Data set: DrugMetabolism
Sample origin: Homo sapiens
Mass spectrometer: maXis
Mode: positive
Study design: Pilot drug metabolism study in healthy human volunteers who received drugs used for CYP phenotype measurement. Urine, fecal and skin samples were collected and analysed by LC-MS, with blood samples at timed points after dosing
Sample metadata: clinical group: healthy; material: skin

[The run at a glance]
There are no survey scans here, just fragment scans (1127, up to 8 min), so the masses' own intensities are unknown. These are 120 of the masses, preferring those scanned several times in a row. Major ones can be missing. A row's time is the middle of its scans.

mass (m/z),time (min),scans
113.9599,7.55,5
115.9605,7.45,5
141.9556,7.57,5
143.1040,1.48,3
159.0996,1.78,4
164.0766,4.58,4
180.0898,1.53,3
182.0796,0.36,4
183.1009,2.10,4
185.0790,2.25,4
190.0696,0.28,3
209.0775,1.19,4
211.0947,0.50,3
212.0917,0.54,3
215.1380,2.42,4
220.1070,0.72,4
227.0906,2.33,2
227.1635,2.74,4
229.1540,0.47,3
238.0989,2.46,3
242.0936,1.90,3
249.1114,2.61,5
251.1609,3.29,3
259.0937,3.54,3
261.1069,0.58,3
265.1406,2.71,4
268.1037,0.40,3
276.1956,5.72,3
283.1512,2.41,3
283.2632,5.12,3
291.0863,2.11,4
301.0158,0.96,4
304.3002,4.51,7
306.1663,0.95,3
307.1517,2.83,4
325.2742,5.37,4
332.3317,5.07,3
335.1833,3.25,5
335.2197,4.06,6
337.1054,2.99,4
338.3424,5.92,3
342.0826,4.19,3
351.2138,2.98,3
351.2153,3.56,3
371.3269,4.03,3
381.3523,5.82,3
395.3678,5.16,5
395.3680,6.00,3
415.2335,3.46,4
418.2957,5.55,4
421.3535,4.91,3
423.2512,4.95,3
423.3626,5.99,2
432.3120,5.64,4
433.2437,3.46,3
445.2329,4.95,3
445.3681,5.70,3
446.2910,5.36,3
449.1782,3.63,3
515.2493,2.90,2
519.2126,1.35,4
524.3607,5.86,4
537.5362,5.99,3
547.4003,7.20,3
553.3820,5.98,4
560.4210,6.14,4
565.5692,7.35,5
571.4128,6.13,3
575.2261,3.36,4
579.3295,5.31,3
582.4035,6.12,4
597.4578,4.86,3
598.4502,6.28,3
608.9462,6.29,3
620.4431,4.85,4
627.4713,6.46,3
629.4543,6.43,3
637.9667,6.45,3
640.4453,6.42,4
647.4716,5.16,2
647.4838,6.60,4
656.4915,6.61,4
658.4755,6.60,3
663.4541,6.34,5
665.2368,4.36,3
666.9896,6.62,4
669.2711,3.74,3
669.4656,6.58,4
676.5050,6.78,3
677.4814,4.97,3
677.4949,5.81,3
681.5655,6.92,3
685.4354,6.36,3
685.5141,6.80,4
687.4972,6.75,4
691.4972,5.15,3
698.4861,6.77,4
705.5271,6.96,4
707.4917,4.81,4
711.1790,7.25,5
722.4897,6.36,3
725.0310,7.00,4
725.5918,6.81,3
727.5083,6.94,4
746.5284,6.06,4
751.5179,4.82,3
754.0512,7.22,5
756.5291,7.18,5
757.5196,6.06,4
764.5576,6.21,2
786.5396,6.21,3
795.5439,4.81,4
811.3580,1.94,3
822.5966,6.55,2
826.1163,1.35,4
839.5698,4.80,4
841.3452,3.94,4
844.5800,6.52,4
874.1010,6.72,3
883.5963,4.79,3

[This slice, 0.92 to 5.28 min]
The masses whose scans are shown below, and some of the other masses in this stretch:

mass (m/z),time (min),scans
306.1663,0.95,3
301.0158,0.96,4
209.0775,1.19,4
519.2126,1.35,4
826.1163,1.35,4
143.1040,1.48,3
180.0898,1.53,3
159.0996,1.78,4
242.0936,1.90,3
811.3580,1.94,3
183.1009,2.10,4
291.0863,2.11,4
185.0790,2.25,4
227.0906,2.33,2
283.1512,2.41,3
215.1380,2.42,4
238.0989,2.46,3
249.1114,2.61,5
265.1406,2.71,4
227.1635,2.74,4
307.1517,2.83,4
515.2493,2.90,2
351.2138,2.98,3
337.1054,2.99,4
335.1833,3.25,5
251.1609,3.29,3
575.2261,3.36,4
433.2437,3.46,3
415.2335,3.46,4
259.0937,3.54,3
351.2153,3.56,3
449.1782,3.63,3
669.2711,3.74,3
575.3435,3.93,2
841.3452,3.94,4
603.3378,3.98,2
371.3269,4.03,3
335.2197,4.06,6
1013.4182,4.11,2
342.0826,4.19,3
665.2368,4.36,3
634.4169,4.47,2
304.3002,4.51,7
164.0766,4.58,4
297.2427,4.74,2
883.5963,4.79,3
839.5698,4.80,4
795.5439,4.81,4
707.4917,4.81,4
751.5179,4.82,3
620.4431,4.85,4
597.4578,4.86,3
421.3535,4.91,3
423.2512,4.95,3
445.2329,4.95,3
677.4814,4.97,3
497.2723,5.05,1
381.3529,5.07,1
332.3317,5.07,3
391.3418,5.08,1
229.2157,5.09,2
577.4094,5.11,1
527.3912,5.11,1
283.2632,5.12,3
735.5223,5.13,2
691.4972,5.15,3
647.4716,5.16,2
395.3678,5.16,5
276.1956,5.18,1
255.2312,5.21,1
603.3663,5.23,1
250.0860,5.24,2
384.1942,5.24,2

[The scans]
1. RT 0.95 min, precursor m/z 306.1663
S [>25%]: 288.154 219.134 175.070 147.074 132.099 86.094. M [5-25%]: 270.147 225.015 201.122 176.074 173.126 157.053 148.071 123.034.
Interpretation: Ion C12H24N3O6+, likely [M+H]+ of C12H23N3O6; structure open. Class: Polypeptides.
Peak assignments: 288.154 C12H22N3O5+ loss of H2O; 219.134 C9H19N2O4+ loss of C3H5NO2; 201.122 C9H17N2O3+; 175.070 C6H11N2O4+; 173.126 C8H17N2O2+; 148.071 C4H10N3O3+; 147.074 C5H11N2O3+

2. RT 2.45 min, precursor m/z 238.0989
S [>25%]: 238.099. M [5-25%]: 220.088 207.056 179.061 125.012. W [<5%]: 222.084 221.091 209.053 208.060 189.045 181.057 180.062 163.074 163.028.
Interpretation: Best structure, with high confidence: Ketamine, CNC1(c2ccccc2Cl)CCCCC1=O (C13H16ClNO, [M+H]+). Class: Benzene and substituted derivatives.
Peak assignments: 238.099 C13H17ClNO+ precursor; 220.088 C13H15ClN+ loss of H2O; 207.056 C12H12ClO+ loss of CH5N; 189.045 C12H10Cl+; 179.061 C11H12Cl+ loss of C2H5NO
Ranked candidates for C13H16ClNO [M+H]+: Ketamine, CNC1(c2ccccc2Cl)CCCCC1=O, p=0.94; none of these, p=0.06

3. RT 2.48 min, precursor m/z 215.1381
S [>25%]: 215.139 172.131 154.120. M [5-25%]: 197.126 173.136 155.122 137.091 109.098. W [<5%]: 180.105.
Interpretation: Composition C10H19N2O3+; not identified further.
Peak assignments: 215.139 C10H19N2O3+ precursor; 197.126 C10H17N2O2+ loss of H2O; 172.131 C9H18NO2+ loss of HNCO; 154.120 C9H16NO+ loss of CH3NO2; 137.091 C4H13N2O3+ loss of C6H6

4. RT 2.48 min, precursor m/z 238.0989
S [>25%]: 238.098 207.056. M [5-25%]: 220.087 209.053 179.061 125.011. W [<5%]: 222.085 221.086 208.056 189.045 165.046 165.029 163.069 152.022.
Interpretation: Best structure, with high confidence: Ketamine, CNC1(c2ccccc2Cl)CCCCC1=O (C13H16ClNO, [M+H]+). Class: Benzene and substituted derivatives.
Peak assignments: 238.098 C13H17ClNO+ precursor; 220.087 C13H15ClN+ loss of H2O; 207.056 C12H12ClO+ loss of CH5N; 189.045 C12H10Cl+; 179.061 C11H12Cl+ loss of C2H5NO; 165.046 C10H10Cl+ loss of C3H7NO
Ranked candidates for C13H16ClNO [M+H]+: Ketamine, CNC1(c2ccccc2Cl)CCCCC1=O, p=0.91; none of these, p=0.09

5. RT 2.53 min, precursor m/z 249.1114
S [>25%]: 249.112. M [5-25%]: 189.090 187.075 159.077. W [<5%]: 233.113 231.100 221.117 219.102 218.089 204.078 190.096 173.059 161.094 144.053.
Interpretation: Composition C14H17O4+; not identified further.
Peak assignments: 249.112 C14H17O4+ precursor; 231.100 C14H15O3+ loss of H2O; 221.117 C13H17O3+ loss of CO; 219.102 C13H15O3+ loss of CH2O; 189.090 C12H13O2+ loss of C2H4O2; 187.075 C12H11O2+ loss of C2H6O2; 173.059 C11H9O2+ loss of C3H8O2; 161.094 C11H13O+ loss of C3H4O3

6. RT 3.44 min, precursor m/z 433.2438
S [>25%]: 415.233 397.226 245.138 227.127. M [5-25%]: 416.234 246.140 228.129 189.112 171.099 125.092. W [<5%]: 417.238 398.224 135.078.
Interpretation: Ion formula probably C21H37O9+.
Peak assignments: 415.233 C21H35O8+ loss of H2O; 245.138 C12H21O5+; 227.127 C12H19O4+; 189.112 C9H17O4+; 171.099 C9H15O3+

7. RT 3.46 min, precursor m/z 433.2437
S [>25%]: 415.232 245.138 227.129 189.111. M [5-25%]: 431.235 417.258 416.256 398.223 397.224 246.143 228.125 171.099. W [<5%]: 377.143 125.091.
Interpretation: Ion formula probably C21H37O9+.
Peak assignments: 415.232 C21H35O8+ loss of H2O; 397.224 C21H33O7+ loss of 2 H2O; 245.138 C12H21O5+; 227.129 C12H19O4+; 189.111 C9H17O4+; 171.099 C9H15O3+

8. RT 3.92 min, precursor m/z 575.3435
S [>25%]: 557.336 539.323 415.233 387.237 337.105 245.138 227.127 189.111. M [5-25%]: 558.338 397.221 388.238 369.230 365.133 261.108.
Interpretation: Ion C29H51O11+, likely [M+H]+ of C29H50O11; structure open. Class: Glycerolipids.
Peak assignments: 539.323 C29H47O9+ loss of 2 H2O; 415.233 C21H35O8+; 397.221 C21H33O7+; 387.237 C20H35O7+; 245.138 C12H21O5+; 227.127 C12H19O4+; 189.111 C9H17O4+

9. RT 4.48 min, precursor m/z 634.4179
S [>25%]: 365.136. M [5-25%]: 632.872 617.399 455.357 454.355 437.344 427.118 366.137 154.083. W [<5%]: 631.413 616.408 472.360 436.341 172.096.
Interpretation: Level 4: C36H52FN7O2 | [M+H]+.
Peak assignments: 617.399 C36H50FN6O2+ loss of NH3; 616.408 C36H51FN7O+ loss of H2O; 365.136 C20H18FN4O2+

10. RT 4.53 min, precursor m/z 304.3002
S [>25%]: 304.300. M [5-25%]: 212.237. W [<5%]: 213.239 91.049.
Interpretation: Benzododecinium, CCCCCCCCCCCC[N+](C)(C)Cc1ccccc1 or a close isomer (C21H38N, [M]+). Class: Benzene and substituted derivatives.
Peak assignments: 304.300 C21H38N+ precursor; 212.237 C14H30N+ loss of C7H8

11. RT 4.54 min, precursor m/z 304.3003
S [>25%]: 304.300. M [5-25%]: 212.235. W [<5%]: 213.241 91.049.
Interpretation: Benzododecinium, CCCCCCCCCCCC[N+](C)(C)Cc1ccccc1 or a close isomer (C21H38N, [M]+). Class: Benzene and substituted derivatives.
Peak assignments: 304.300 C21H38N+ precursor; 212.235 C14H30N+ loss of C7H8

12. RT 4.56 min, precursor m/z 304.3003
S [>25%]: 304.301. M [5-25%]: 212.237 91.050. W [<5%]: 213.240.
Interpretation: Benzododecinium, CCCCCCCCCCCC[N+](C)(C)Cc1ccccc1 or a close isomer (C21H38N, [M]+). Class: Benzene and substituted derivatives.
Peak assignments: 304.301 C21H38N+ precursor; 212.237 C14H30N+ loss of C7H8

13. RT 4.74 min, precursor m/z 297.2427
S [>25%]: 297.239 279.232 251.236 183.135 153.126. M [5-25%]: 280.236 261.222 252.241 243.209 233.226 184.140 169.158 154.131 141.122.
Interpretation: Composition C18H33O3+; not identified further.
Peak assignments: 297.239 C18H33O3+ precursor; 279.232 C18H31O2+ loss of H2O; 261.222 C18H29O+ loss of 2 H2O; 251.236 C17H31O+ loss of CH2O2; 243.209 C18H27+ loss of 3 H2O; 233.226 C17H29+ loss of CH2O2 + H2O; 183.135 C11H19O2+; 169.158 C11H21O+; 153.126 C10H17O+

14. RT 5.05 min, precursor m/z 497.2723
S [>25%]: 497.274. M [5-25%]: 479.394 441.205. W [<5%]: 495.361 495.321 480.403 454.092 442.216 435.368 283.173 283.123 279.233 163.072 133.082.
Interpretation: Composition C24H42NaO9+; not identified further. This ion alone may not settle the call.

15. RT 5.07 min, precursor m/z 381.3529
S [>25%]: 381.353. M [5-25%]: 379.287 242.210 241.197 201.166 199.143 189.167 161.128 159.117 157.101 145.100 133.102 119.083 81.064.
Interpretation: Ion formula probably C28H45+. This scan alone may not settle the call.

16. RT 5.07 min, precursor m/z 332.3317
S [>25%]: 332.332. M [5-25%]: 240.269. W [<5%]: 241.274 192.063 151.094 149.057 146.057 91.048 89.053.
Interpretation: Benzyl-dimethyl-tetradecylammonium, CCCCCCCCCCCCCC[N+](C)(C)Cc1ccccc1 or a close isomer (C23H42N, [M]+). Class: Benzene and substituted derivatives.
Peak assignments: 332.332 C23H42N+ precursor; 240.269 C16H34N+ loss of C7H8

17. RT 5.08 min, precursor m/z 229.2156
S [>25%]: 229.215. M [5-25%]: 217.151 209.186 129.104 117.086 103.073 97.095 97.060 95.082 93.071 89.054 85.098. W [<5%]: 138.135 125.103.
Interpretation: No annotation.

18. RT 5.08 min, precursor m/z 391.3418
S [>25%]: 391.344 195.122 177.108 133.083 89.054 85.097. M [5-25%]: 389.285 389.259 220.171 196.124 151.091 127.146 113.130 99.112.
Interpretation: Ion C22H47O5+, likely [M+H]+ of C22H46O5; structure open.

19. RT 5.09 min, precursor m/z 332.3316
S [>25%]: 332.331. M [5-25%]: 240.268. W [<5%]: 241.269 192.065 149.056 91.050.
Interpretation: Likely Benzyl-dimethyl-tetradecylammonium, CCCCCCCCCCCCCC[N+](C)(C)Cc1ccccc1 or a close isomer (C23H42N, [M]+). Class: Benzene and substituted derivatives.
Peak assignments: 332.331 C23H42N+ precursor; 240.268 C16H34N+ loss of C7H8
Ranked candidates: Benzyl-dimethyl-tetradecylammonium, CCCCCCCCCCCCCC[N+](C)(C)Cc1ccccc1 as [M]+, p=0.48; N-benzylhexadecan-1-amine, CCCCCCCCCCCCCCCCNCc1ccccc1 as [M+H]+, p=0.06; Piptamine(antibiotic), CCCCCCCCCCCCCCCN(C)Cc1ccccc1 as [M+H]+, p=0.06; benzyl-dodecyl-diethylazanium, CCCCCCCCCCCC[N+](CC)(CC)Cc1ccccc1 as [M]+, p=0.04; none of these, p=0.36

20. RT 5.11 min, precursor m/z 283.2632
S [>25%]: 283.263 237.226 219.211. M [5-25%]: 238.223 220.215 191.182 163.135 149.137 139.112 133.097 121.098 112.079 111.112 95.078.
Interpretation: Ion C18H35O2+, likely [M+H]+ of C18H34O2; structure open.
Peak assignments: 283.263 C18H35O2+ precursor; 219.211 C16H27+; 139.112 C9H15O+

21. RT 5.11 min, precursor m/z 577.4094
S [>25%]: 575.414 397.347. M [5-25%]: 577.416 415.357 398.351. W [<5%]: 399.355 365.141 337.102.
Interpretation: Ion formula probably C34H57O7+. This scan alone may not settle the call.

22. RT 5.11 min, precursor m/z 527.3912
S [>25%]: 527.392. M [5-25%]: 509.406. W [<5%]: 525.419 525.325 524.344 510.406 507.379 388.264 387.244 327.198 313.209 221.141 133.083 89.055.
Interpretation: Not annotated.

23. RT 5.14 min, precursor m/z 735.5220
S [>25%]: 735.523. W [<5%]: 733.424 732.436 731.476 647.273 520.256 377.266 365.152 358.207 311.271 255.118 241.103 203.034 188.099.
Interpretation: Ion formula probably C37H76NaO12+. This ion alone may not settle the call.

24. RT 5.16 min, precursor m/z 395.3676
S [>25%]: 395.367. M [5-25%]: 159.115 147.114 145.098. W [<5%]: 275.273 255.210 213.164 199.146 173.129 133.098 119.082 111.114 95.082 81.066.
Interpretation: Ion formula probably C29H47+. This scan alone may not settle the call.

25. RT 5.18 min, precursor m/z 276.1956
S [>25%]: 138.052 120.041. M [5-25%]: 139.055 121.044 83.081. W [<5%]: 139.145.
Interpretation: Composition C17H26NO2+; not identified further. Much of the strong signal is not assigned to this ion.

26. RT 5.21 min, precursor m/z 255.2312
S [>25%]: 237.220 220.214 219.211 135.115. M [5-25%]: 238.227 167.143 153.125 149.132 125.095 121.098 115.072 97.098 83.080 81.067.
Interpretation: Composition C16H31O2+; not identified further. This scan alone may not settle the call.
Peak assignments: 237.220 C16H29O+ loss of H2O; 219.211 C16H27+ loss of 2 H2O; 167.143 C11H19O+ loss of C5H12O; 153.125 C10H17O+; 135.115 C10H15+; 125.095 C8H13O+

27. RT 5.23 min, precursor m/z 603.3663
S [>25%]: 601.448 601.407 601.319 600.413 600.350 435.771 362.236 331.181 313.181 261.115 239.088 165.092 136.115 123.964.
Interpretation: Composition C36H52NaO6+; not identified further. This scan alone may not settle the call.

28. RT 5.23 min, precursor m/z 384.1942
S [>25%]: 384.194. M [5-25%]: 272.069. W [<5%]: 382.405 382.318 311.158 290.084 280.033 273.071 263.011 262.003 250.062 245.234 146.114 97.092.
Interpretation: Tentatively Octocrylene, CCCCC(CC)COC(=O)C(C#N)=C(c1ccccc1)c1ccccc1 (C24H27NO2, [M+Na]+). This scan alone may not settle the call.
Peak assignments: 384.194 C24H27NNaO2+ precursor; 272.069 C16H11NNaO2+
Ranked candidates for C24H27NO2 [M+Na]+: Octocrylene, CCCCC(CC)COC(=O)C(C#N)=C(c1ccccc1)c1ccccc1, p=0.68; octan-2-yl 2-cyano-3,3-diphenylprop-2-enoate, CCCCCCC(C)OC(=O)C(C#N)=C(c1ccccc1)c1ccccc1, p=0.04; none of these, p=0.28

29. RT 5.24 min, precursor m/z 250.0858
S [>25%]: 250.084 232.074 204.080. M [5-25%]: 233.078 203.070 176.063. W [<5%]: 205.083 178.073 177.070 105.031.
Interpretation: Tentatively 2-Cyano-3,3-diphenylacrylic acid, N#CC(C(=O)O)=C(c1ccccc1)c1ccccc1 (C16H11NO2, [M+H]+).
Peak assignments: 250.084 C16H12NO2+ precursor; 232.074 C16H10NO+ loss of H2O; 204.080 C15H10N+ loss of CH2O2; 177.070 C14H9+ loss of C2H3NO2
Ranked candidates for C16H11NO2 [M+H]+: 2-Cyano-3,3-diphenylacrylic acid, N#CC(C(=O)O)=C(c1ccccc1)c1ccccc1, p=0.65; none of these, p=0.35

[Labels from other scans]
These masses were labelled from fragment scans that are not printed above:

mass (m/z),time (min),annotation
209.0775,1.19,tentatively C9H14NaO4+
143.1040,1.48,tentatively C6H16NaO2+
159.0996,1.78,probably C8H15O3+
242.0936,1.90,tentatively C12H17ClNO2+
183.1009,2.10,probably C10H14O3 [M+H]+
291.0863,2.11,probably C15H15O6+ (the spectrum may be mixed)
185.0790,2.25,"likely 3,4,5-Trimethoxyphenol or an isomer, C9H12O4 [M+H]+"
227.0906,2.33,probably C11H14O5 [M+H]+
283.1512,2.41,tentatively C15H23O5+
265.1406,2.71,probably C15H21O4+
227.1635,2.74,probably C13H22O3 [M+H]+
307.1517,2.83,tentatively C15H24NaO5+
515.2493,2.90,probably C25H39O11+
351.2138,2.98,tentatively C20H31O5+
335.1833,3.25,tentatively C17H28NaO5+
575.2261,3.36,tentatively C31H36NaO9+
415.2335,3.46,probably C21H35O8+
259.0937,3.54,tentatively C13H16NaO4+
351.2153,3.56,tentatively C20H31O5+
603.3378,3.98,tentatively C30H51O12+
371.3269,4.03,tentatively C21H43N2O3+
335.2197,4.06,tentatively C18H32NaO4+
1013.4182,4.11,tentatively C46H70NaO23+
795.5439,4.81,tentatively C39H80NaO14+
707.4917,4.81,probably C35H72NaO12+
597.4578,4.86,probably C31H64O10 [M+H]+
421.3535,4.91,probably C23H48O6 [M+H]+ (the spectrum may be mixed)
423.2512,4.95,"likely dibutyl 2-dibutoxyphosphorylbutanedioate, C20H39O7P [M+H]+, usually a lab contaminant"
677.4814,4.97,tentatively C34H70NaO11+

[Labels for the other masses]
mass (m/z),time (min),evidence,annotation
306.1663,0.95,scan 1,probably C12H23N3O6 [M+H]+
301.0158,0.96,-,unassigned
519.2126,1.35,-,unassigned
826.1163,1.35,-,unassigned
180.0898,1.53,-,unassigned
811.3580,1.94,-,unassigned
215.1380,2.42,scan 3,C10H19N2O3+
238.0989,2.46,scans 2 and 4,"Ketamine, C13H16ClNO [M+H]+"
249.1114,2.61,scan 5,C14H17O4+
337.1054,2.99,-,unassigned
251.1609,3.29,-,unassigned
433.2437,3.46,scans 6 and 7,tentatively C21H37O9+
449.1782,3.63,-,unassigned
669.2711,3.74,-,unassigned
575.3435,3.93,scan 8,probably C29H50O11 [M+H]+
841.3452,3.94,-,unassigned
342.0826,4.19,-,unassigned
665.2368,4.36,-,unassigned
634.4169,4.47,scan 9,probably C36H52FN7O2 [M+H]+
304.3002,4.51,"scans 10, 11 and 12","Benzododecinium or an isomer, C21H38N [M]+, usually a lab contaminant"
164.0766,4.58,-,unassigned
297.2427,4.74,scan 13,C18H33O3+
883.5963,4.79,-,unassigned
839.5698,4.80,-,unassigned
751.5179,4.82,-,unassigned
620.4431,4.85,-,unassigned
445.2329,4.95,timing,"probably [M+Na]+ of the molecule that gives 423.2512 (likely dibutyl 2-dibutoxyphosphorylbutanedioate), usually a lab contaminant"
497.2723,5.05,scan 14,probably C24H42NaO9+
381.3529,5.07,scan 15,tentatively C28H45+
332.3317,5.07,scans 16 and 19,"Benzyl-dimethyl-tetradecylammonium or an isomer, C23H42N [M]+, usually a lab contaminant"
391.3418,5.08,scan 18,probably C22H46O5 [M+H]+
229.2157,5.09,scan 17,unassigned
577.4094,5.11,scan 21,tentatively C34H57O7+
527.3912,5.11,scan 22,unassigned
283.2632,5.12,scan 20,probably C18H34O2 [M+H]+
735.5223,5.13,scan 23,tentatively C37H76NaO12+
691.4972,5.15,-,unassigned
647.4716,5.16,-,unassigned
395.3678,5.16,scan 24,tentatively C29H47+
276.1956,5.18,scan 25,probably C17H26NO2+ (the spectrum may be mixed)
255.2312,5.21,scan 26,probably C16H31O2+
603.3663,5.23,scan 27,probably C36H52NaO6+
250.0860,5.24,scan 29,"tentatively 2-Cyano-3,3-diphenylacrylic acid, C16H11NO2 [M+H]+"
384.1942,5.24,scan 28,"tentatively Octocrylene, C24H27NO2 [M+Na]+, usually a lab contaminant"

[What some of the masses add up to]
- At 4.95 min, 2 masses probably come from one molecule, likely dibutyl 2-dibutoxyphosphorylbutanedioate (C20H39O7P), usually a lab contaminant: 423.2512 [M+H]+ and 445.2329 [M+Na]+.